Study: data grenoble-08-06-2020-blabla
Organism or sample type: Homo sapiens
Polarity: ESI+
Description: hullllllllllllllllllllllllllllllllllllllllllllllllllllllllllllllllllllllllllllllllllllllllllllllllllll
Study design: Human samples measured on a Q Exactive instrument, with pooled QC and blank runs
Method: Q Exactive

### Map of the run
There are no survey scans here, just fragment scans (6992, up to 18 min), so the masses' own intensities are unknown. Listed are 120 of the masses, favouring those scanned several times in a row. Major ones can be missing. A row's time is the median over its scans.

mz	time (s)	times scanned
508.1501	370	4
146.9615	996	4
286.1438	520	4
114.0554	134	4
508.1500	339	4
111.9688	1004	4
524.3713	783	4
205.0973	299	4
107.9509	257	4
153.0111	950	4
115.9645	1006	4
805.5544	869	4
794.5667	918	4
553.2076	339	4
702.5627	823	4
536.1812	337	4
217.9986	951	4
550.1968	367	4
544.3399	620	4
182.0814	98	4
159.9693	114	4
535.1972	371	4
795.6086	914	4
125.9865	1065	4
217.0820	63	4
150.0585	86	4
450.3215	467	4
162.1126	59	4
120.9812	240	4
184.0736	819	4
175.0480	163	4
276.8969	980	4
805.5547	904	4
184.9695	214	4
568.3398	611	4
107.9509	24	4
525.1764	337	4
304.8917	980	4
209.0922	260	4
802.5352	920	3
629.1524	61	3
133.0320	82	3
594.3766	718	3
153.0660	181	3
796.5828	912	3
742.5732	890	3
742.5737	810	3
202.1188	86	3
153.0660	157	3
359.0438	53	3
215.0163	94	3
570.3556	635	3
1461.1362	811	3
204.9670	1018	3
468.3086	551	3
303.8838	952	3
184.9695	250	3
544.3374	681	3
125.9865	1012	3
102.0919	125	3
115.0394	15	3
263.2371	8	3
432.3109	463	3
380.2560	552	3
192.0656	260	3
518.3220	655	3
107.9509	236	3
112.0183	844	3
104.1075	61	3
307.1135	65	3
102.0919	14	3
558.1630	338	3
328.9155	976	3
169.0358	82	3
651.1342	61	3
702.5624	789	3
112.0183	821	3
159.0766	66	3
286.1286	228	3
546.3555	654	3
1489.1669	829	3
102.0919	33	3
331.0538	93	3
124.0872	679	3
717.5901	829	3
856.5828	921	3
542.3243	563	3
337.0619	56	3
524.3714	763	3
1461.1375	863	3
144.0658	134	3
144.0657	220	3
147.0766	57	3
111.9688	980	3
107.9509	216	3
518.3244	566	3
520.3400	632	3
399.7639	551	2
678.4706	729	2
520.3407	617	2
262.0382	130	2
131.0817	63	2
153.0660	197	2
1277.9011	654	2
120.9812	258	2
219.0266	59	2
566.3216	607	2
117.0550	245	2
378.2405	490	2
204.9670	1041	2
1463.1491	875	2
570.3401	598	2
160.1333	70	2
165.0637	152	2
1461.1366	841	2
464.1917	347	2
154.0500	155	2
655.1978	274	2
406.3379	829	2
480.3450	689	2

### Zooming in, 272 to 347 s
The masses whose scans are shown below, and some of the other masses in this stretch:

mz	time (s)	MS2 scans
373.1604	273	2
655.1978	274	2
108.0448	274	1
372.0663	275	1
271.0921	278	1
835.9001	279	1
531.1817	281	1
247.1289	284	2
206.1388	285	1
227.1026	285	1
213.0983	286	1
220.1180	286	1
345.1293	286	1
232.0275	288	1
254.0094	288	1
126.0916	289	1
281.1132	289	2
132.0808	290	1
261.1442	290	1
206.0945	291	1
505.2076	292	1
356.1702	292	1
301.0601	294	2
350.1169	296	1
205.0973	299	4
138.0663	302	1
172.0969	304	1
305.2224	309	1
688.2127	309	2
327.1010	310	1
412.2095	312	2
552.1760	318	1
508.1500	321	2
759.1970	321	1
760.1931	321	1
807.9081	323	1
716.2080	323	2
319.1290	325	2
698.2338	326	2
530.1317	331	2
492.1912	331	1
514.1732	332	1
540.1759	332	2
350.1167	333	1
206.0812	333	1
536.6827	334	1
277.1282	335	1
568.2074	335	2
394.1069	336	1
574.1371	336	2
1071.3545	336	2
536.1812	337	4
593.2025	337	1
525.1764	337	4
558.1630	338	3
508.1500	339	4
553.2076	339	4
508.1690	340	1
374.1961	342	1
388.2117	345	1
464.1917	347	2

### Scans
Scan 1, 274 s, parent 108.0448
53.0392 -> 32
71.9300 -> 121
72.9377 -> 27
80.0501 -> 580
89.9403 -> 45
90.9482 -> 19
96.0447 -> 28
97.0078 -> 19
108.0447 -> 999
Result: Composition C6H6NO+; not identified further.
Peak assignments: 108.0447 C6H6NO+ precursor; 80.0501 C5H6N+ (loss of CO); 53.0392 C4H5+ (loss of C2HNO)

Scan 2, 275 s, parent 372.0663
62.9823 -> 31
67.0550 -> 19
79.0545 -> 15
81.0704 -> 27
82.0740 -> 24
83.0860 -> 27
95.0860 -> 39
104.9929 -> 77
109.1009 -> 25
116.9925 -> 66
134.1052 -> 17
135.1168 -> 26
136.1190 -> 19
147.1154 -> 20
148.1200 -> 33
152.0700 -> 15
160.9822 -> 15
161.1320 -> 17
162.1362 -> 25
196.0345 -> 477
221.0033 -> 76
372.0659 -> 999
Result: Losses from the precursor: C6H8O6 to 196.0345. Small ions: 95.0860 C7H11+, 83.0860 C6H11+, 81.0704 C6H9+. Candidate ion formulas, none certain: C15H19NO6PS+, score 0.28. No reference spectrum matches.

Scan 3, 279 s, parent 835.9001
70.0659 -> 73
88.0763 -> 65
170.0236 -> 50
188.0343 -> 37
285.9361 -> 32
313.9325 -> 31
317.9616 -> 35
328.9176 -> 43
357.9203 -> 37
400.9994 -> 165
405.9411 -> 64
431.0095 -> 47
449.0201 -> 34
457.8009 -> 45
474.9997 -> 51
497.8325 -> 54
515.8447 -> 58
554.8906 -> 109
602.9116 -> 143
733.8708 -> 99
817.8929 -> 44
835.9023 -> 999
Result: Losses from the precursor: H2O to 817.8929. Small ions: 88.0763 C4H10NO+, 70.0659 C4H8N+. Formula: undetermined. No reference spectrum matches.

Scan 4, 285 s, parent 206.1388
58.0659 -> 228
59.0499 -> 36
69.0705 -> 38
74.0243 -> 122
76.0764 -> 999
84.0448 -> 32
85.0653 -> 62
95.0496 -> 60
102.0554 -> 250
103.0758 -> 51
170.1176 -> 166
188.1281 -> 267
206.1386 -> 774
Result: Dexpanthenol, C9H19NO4, [M+H]+, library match (level 2). SMILES CC(C)(CO)C(O)C(=O)NCCCO.
Peak assignments: 206.1386 C9H20NO4+ precursor; 188.1281 C9H18NO3+ (loss of H2O); 170.1176 C9H16NO2+ (loss of 2 H2O); 103.0758 C5H11O2+ (piece *C(O)C(C)(C)CO); 102.0554 C4H8NO2+ (piece *C(=O)NCCCO); 95.0496 C6H7O+; 85.0653 C5H9O+ (loss of C4H11NO3); 84.0448 C4H6NO+; 76.0764 C3H10NO+ (loss of C6H10O3); 74.0243 C2H4NO2+ (loss of C7H16O2); 69.0705 C5H9+ (loss of C4H11NO4); 59.0499 C3H7O+ (loss of C6H13NO3); 58.0659 C3H8N+ (loss of C6H12O4)

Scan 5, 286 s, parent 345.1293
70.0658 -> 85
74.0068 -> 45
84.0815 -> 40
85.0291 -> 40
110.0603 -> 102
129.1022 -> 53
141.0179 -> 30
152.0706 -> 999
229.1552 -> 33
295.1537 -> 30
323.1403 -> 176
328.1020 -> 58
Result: [M+NH4]+ of C14H17NO8: Acetaminophen glucuronide, CC(=O)Nc1ccc(OC2OC(C(=O)O)C(O)C(O)C2O)cc1, or an isomer much like it. Likely class: Organooxygen compounds.
Peak assignments: 152.0706 C8H10NO2+ (loss of C6H11NO6); 129.1022 C6H13N2O+; 110.0603 C6H8NO+; 85.0291 C4H5O2+; 84.0815 C5H10N+; 70.0658 C4H8N+

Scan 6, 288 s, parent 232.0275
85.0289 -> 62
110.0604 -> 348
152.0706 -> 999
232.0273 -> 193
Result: Paracetamol sulfate, CC(=O)Nc1ccc(OS(=O)(=O)O)cc1; C8H9NO5S, [M+H]+. No standard was run. Likely class: Organic sulfuric acids and derivatives.
Structure candidates for C8H9NO5S [M+H]+, most likely first: Paracetamol sulfate, CC(=O)Nc1ccc(OS(=O)(=O)O)cc1: 90%; none of these: 10%
Peak assignments: 232.0273 C8H10NO5S+ precursor; 152.0706 C8H10NO2+ (piece *Oc1ccc(NC(C)=O)cc1); 110.0604 C6H8NO+ (loss of C2H2O4S); 85.0289 C4H5O2+ (loss of C4H5NO3S)

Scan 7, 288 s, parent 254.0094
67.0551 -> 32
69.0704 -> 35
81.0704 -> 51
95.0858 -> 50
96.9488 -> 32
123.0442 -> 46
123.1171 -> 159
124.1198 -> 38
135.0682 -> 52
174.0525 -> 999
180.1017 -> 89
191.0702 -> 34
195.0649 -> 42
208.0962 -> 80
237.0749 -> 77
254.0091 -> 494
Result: Comes out with scan 6, and the two masses fit one molecule, C8H9NO5S, as [M+H]+ there and [M+Na]+ here. [M+Na]+ of C8H9NO5S: Paracetamol sulfate, CC(=O)Nc1ccc(OS(=O)(=O)O)cc1, or an isomer much like it.
Structure candidates for C8H9NO5S [M+Na]+, most likely first: Paracetamol sulfate, CC(=O)Nc1ccc(OS(=O)(=O)O)cc1: 11%; none of these: 89%
Peak assignments: 254.0091 C8H9NNaO5S+ precursor; 174.0525 C8H9NNaO2+ (loss of SO3); 123.0442 C7H7O2+ (loss of CH2NNaO3S); 81.0704 C6H9+ (loss of C2NNaO5S)

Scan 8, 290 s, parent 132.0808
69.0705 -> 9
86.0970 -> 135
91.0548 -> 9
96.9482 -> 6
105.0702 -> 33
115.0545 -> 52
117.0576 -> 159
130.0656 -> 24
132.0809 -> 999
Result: Composition C9H10N+; not identified further.
Peak assignments: 132.0809 C9H10N+ precursor; 117.0576 C8H7N+•; 115.0545 C9H7+ (loss of NH3); 105.0702 C8H9+ (loss of HCN); 91.0548 C7H7+ (loss of C2H3N)

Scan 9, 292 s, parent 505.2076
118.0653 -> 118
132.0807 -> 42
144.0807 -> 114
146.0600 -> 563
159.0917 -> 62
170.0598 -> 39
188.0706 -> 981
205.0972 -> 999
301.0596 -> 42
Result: Ion C27H29N4O6+, likely [M+H]+ of C27H28N4O6; structure open.
Structure candidates for C27H28N4O6 [M+H]+, most likely first: O=C(CCCC(=O)NC(Cc1c[nH]c2ccccc12)C(=O)O)NC(Cc1c[nH]c2ccccc12)C(=O)O (in silico): 13%; bis[(2S)-2-amino-3-(1H-indol-3-yl)propanoyl] pentanedioate, NC(Cc1c[nH]c2ccccc12)C(=O)OC(=O)CCCC(=O)OC(=O)C(N)Cc1c[nH]c2ccccc12: 6%; none of these: 81%
Peak assignments: 205.0972 C11H13N2O2+; 188.0706 C11H10NO2+; 159.0917 C10H11N2+; 146.0600 C9H8NO+; 144.0807 C10H10N+; 132.0807 C9H10N+; 118.0653 C8H8N+

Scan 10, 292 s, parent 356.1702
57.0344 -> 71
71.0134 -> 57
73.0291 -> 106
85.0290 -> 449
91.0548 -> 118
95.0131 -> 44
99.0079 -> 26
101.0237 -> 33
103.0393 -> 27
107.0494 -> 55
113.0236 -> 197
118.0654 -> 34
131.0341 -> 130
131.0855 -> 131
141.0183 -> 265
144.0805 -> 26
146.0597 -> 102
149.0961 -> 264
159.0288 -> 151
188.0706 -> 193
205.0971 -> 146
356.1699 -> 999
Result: Composition C17H26NO7+; not identified further.
Peak assignments: 356.1699 C17H26NO7+ precursor; 188.0706 C11H10NO2+; 159.0288 C6H7O5+ (loss of C11H19NO2); 149.0961 C10H13O+; 141.0183 C6H5O4+; 131.0855 C10H11+; 131.0341 C5H7O4+; 113.0236 C5H5O3+; 107.0494 C7H7O+; 103.0393 C4H7O3+; 101.0237 C4H5O3+; 99.0079 C4H3O3+; 95.0131 C5H3O2+; 91.0548 C7H7+; 85.0290 C4H5O2+; 73.0291 C3H5O2+; 71.0134 C3H3O2+; 57.0344 C3H5O+

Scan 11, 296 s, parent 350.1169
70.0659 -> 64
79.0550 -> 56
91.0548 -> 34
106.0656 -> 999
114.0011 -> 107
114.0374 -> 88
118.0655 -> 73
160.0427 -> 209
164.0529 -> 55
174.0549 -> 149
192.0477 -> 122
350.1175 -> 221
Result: Putatively Ampicillin (C16H19N3O4S, [M+H]+): C1(C(=O)O)N2C(=O)C(N=C(O)C(N)c3ccccc3)C2SC1(C)C. Class: Organoheterocyclic compounds / Lactams.
Peak assignments: 350.1175 C16H20N3O4S+ precursor; 192.0477 C10H10NOS+ (loss of C6H10N2O3); 174.0549 C10H8NO2+ (loss of C6H12N2O2S); 164.0529 C9H10NS+ (loss of C7H10N2O4); 160.0427 C6H10NO2S+ (loss of C10H10N2O2); 118.0655 C8H8N+; 114.0374 C5H8NS+; 114.0011 C4H4NOS+; 106.0656 C7H8N+ (piece *C(N)c1ccccc1); 91.0548 C7H7+ benzyl/tropylium; 79.0550 C6H7+ (piece *c1ccccc1); 70.0659 C4H8N+

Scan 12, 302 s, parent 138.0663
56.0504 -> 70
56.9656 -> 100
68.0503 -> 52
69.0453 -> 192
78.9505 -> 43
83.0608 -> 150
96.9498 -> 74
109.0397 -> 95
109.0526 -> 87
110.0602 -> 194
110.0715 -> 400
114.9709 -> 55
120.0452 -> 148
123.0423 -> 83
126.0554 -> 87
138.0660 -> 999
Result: Composition C6H8N3O+; not identified further.
Peak assignments: 138.0660 C6H8N3O+ precursor; 123.0423 C5H5N3O+•; 110.0715 C5H8N3+ (loss of CO); 109.0397 C5H5N2O+ (loss of CH3N); 83.0608 C4H7N2+ (loss of C2HNO); 69.0453 C3H5N2+ (loss of C3H3NO); 68.0503 C4H6N+ (loss of C2H2N2O); 56.0504 C3H6N+ (loss of C3H2N2O)

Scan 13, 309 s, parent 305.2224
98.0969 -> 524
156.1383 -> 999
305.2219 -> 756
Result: Ion C18H29N2O2+, likely [M+H]+ of C18H28N2O2; structure open.
Peak assignments: 305.2219 C18H29N2O2+ precursor; 156.1383 C9H18NO+ (loss of C9H11NO); 98.0969 C6H12N+

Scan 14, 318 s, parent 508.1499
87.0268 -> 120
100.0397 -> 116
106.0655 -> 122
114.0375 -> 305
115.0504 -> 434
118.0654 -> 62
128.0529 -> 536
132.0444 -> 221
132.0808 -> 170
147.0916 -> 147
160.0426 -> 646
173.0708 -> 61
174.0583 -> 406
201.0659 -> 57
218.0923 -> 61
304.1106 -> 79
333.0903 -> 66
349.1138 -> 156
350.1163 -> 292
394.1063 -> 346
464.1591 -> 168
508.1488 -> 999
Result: Ion C21H26N5O8S+, likely [M+H]+ of C21H25N5O8S; structure open. Likely class: Carboxylic acids and derivatives.
Structure candidates for C21H25N5O8S [M+H]+, most likely first: CC1(C)SC(C(NC(=O)C(NC(=O)N2CCNC(=O)C2=O)c2ccccc2)C(=O)O)NC1C(=O)O (in silico): 21%; none of these: 79%
Peak assignments: 508.1488 C21H26N5O8S+ precursor; 350.1163 C13H22N2O7S+•; 349.1138 C19H17N4OS+; 333.0903 C14H15N5O3S+•; 218.0923 C11H12N3O2+; 174.0583 C7H12NO2S+; 173.0708 C10H9N2O+; 160.0426 C6H10NO2S+; 147.0916 C9H11N2+; 132.0808 C9H10N+; 132.0444 C8H6NO+; 128.0529 C6H10NS+; 118.0654 C8H8N+; 115.0504 C4H7N2O2+; 114.0375 C5H8NS+; 106.0655 C7H8N+; 100.0397 C4H6NO2+; 87.0268 C4H7S+

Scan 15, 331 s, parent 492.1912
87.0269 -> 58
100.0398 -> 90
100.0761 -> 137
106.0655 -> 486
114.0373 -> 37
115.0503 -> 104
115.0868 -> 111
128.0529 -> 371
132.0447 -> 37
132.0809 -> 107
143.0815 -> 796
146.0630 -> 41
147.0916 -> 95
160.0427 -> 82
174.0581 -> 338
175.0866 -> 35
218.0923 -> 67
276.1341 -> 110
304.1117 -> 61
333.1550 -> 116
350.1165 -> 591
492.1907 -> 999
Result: Tentatively CCN1CCN(C(=O)NC(C(=O)NCC2NC(C(=O)O)C(C)(C)S2)c2ccccc2)C(=O)C1=O (C22H29N5O6S, [M+H]+). Likely class: Carboxylic acids and derivatives.
Structure candidates for C22H29N5O6S [M+H]+, most likely first: CCN1CCN(C(=O)NC(C(=O)NCC2NC(C(=O)O)C(C)(C)S2)c2ccccc2)C(=O)C1=O: 65%; none of these: 35%
Peak assignments: 492.1907 C22H30N5O6S+ precursor; 304.1117 C15H18N3O2S+ (loss of C7H12N2O4); 218.0923 C11H12N3O2+; 175.0866 C10H11N2O+; 174.0581 C7H12NO2S+; 160.0427 C6H10NO2S+; 147.0916 C9H11N2+; 143.0815 C6H11N2O2+; 132.0809 C9H10N+; 132.0447 C8H6NO+; 128.0529 C6H10NS+; 115.0868 C5H11N2O+; 115.0503 C4H7N2O2+; 114.0373 C5H8NS+; 106.0655 C7H8N+; 100.0761 C5H10NO+; 100.0398 C4H6NO2+; 87.0269 C4H7S+

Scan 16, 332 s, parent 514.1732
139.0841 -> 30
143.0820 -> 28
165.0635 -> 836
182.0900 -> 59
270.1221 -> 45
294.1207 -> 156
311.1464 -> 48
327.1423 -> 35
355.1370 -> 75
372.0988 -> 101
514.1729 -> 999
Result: Appears at about the same time as scan 15, and the two masses fit one molecule, C22H29N5O6S, as [M+H]+ there and [M+Na]+ here. The ion is then C22H29N5NaO6S+.
Structure candidates for C22H29N5O6S [M+Na]+, most likely first: CCN1CCN(C(=O)NC(C(=O)NCC2NC(C(=O)O)C(C)(C)S2)c2ccccc2)C(=O)C1=O: 39%; none of these: 61%
Peak assignments: 514.1729 C22H29N5NaO6S+ precursor; 372.0988 C13H18N5O6S+ (loss of C9H11Na); 294.1207 C12H16N5O4+; 270.1221 C13H17N3NaO2+; 165.0635 C6H10N2NaO2+

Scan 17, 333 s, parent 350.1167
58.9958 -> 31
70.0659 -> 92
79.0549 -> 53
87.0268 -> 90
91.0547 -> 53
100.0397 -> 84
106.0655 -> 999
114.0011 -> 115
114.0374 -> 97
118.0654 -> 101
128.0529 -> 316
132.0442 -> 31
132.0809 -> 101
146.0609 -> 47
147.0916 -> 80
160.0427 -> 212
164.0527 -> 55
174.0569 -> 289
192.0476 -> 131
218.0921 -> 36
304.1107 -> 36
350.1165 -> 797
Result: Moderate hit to Ampicillin, CC1(C)SC2C(N=C(O)C(N)c3ccccc3)C(=O)N2C1C(=O)O; C16H19N3O4S as [M+H]+. The formula is firmer than the structure. Class: Organoheterocyclic compounds / Lactams.
Peak assignments: 350.1165 C16H20N3O4S+ precursor; 192.0476 C10H10NOS+ (loss of C6H10N2O3); 164.0527 C9H10NS+ (loss of C7H10N2O4); 160.0427 C6H10NO2S+ (loss of C10H10N2O2); 146.0609 C9H8NO+; 118.0654 C8H8N+; 114.0374 C5H8NS+; 114.0011 C4H4NOS+; 106.0655 C7H8N+; 91.0547 C7H7+; 87.0268 C4H7S+; 79.0549 C6H7+; 70.0659 C4H8N+; 58.9958 C2H3S+

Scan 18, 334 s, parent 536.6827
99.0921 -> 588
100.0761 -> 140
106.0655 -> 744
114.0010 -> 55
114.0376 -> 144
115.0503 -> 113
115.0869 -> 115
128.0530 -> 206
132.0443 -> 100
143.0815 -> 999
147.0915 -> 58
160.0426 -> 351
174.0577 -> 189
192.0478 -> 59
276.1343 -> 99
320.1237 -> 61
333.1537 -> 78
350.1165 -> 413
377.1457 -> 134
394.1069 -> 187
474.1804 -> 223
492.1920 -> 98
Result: Small ions: 115.0869 C5H11N2O+, 115.0503 C4H7N2O2+, 106.0655 C7H8N+, 100.0761 C5H10NO+, 99.0921 C5H11N2+. Formula: undetermined. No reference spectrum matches.

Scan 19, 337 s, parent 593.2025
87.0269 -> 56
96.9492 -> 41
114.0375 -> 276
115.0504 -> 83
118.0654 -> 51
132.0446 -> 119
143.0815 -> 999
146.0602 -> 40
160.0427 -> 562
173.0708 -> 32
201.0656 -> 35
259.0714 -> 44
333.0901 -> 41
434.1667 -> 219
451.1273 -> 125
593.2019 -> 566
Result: Ion C25H33N6O9S+, likely [M+H]+ of C25H32N6O9S; structure open. Likely class: Carboxylic acids and derivatives.
Structure candidates for C25H32N6O9S [M+H]+, most likely first: CCN1CCN(C(=O)NC(C(=O)NC(C(=O)NCC(=O)O)C2NC(C(=O)O)C(C)(C)S2)c2ccccc2)C(=O)C1=O (in silico): 21%; none of these: 79%
Peak assignments: 593.2019 C25H33N6O9S+ precursor; 434.1667 C23H24N5O2S+; 160.0427 C6H10NO2S+; 146.0602 C9H8NO+; 143.0815 C6H11N2O2+; 132.0446 C8H6NO+; 118.0654 C8H8N+; 115.0504 C4H7N2O2+; 114.0375 C5H8NS+; 87.0269 C4H7S+

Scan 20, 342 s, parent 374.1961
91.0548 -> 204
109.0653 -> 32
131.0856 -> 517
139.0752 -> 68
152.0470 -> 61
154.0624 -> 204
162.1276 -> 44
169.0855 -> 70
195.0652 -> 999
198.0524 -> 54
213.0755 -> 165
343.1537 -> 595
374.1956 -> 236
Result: Composition C21H28NO5+; not identified further. Likely class: Benzene and substituted derivatives.
Peak assignments: 374.1956 C21H28NO5+ precursor; 195.0652 C10H11O4+ (loss of C11H17NO); 162.1276 C11H16N+; 154.0624 C8H10O3+•; 139.0752 C8H11O2+; 131.0856 C10H11+; 91.0548 C7H7+

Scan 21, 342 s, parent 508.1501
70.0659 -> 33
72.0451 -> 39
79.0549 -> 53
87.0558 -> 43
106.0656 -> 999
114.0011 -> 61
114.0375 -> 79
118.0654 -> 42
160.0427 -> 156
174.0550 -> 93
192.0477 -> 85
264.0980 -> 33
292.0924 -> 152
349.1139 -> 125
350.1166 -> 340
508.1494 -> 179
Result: Ion C21H26N5O8S+, likely [M+H]+ of C21H25N5O8S; structure open.
Peak assignments: 508.1494 C21H26N5O8S+ precursor; 350.1166 C13H22N2O7S+•; 349.1139 C19H17N4OS+; 192.0477 C10H10NOS+; 174.0550 C10H8NO2+; 160.0427 C6H10NO2S+; 118.0654 C8H8N+; 114.0375 C5H8NS+; 114.0011 C4H4NOS+; 106.0656 C7H8N+; 87.0558 C3H7N2O+; 79.0549 C6H7+

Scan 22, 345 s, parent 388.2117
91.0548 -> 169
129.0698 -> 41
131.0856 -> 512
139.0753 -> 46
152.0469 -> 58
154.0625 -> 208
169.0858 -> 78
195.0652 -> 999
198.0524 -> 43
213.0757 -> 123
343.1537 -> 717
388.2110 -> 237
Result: Composition C22H30NO5+; not identified further. Likely class: Benzene and substituted derivatives.
Peak assignments: 388.2110 C22H30NO5+ precursor; 213.0757 C10H13O5+ (loss of C12H17N); 195.0652 C10H11O4+ (loss of C12H19NO); 169.0858 C9H13O3+; 154.0625 C8H10O3+•; 139.0753 C8H11O2+; 131.0856 C10H11+; 129.0698 C10H9+; 91.0548 C7H7+

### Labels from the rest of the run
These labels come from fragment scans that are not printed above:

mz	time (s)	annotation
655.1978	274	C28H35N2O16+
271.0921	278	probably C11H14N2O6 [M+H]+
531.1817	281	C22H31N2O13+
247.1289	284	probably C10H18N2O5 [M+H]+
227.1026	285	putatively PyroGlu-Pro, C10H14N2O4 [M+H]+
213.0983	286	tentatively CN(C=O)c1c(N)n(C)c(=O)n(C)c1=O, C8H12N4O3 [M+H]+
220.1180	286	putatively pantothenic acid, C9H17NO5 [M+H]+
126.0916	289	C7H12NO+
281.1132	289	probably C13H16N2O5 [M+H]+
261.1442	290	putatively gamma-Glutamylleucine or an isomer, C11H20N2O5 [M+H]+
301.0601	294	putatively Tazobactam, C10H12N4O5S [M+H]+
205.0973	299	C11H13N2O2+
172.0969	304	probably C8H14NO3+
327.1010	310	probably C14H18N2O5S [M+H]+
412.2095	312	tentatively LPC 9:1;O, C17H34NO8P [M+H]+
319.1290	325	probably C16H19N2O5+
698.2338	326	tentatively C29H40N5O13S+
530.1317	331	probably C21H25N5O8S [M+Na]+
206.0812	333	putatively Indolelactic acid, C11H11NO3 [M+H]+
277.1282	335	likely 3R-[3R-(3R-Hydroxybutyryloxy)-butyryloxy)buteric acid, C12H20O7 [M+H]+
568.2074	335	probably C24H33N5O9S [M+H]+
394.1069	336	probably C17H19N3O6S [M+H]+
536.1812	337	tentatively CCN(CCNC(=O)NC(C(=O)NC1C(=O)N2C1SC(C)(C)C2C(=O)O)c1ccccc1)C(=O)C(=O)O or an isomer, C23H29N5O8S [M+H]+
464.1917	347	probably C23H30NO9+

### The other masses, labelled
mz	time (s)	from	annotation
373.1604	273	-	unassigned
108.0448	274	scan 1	C6H6NO+
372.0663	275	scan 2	unassigned
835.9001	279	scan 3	unassigned
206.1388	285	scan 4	putatively Dexpanthenol, C9H19NO4 [M+H]+
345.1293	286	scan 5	Acetaminophen glucuronide or an isomer, C14H17NO8 [M+NH4]+
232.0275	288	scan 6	Paracetamol sulfate, C8H9NO5S [M+H]+
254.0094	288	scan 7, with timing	probably [M+Na]+ of the molecule that gives 232.0275 (Paracetamol sulfate)
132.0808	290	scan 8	C9H10N+
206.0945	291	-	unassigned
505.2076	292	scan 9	probably C27H28N4O6 [M+H]+
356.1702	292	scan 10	C17H26NO7+
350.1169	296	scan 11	putatively Ampicillin, C16H19N3O4S [M+H]+
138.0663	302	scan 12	C6H8N3O+
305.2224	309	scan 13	probably C18H28N2O2 [M+H]+
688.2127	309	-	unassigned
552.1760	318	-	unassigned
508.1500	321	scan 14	probably C21H25N5O8S [M+H]+
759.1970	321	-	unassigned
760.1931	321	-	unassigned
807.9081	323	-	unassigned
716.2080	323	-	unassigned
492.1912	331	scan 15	tentatively CCN1CCN(C(=O)NC(C(=O)NCC2NC(C(=O)O)C(C)(C)S2)c2ccccc2)C(=O)C1=O, C22H29N5O6S [M+H]+
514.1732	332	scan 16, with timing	probably [M+Na]+ of the molecule that gives 492.1912 (C22H29N5O6S)
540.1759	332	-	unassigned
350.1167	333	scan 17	tentatively Ampicillin or an isomer, C16H19N3O4S [M+H]+
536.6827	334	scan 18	unassigned
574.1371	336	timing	probably [M+K]+ of the molecule that gives 536.1812 (C23H29N5O8S)
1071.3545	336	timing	probably [2M+H]+ of the molecule that gives 536.1812 (C23H29N5O8S)
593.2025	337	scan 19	probably C25H32N6O9S [M+H]+
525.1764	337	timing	probably [M+NH4]+ of the molecule that gives 508.1500 (C21H25N5O8S)
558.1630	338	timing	probably [M+Na]+ of the molecule that gives 536.1812 (C23H29N5O8S)
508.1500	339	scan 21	probably C21H25N5O8S [M+H]+
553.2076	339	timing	probably [M+NH4]+ of the molecule that gives 536.1812 (C23H29N5O8S)
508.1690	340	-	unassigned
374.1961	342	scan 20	C21H28NO5+
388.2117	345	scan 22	C22H30NO5+

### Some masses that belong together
- At 288 s, 2 masses probably come from one molecule, Paracetamol sulfate (C8H9NO5S): 232.0275 [M+H]+ and 254.0094 [M+Na]+.
- At 331 s, 2 masses probably come from one molecule, tentatively CCN1CCN(C(=O)NC(C(=O)NCC2NC(C(=O)O)C(C)(C)S2)c2ccccc2)C(=O)C1=O (C22H29N5O6S): 492.1912 [M+H]+ and 514.1732 [M+Na]+.
- At 337 s, 5 masses probably come from one molecule, tentatively CCN(CCNC(=O)NC(C(=O)NC1C(=O)N2C1SC(C)(C)C2C(=O)O)c1ccccc1)C(=O)C(=O)O or an isomer (C23H29N5O8S): 536.1812 [M+H]+, 558.1630 [M+Na]+, 553.2076 [M+NH4]+, 574.1371 [M+K]+ and 1071.3545 [2M+H]+.
- At 339 s, 2 masses probably come from one molecule, C21H25N5O8S: 508.1500 [M+H]+ and 525.1764 [M+NH4]+.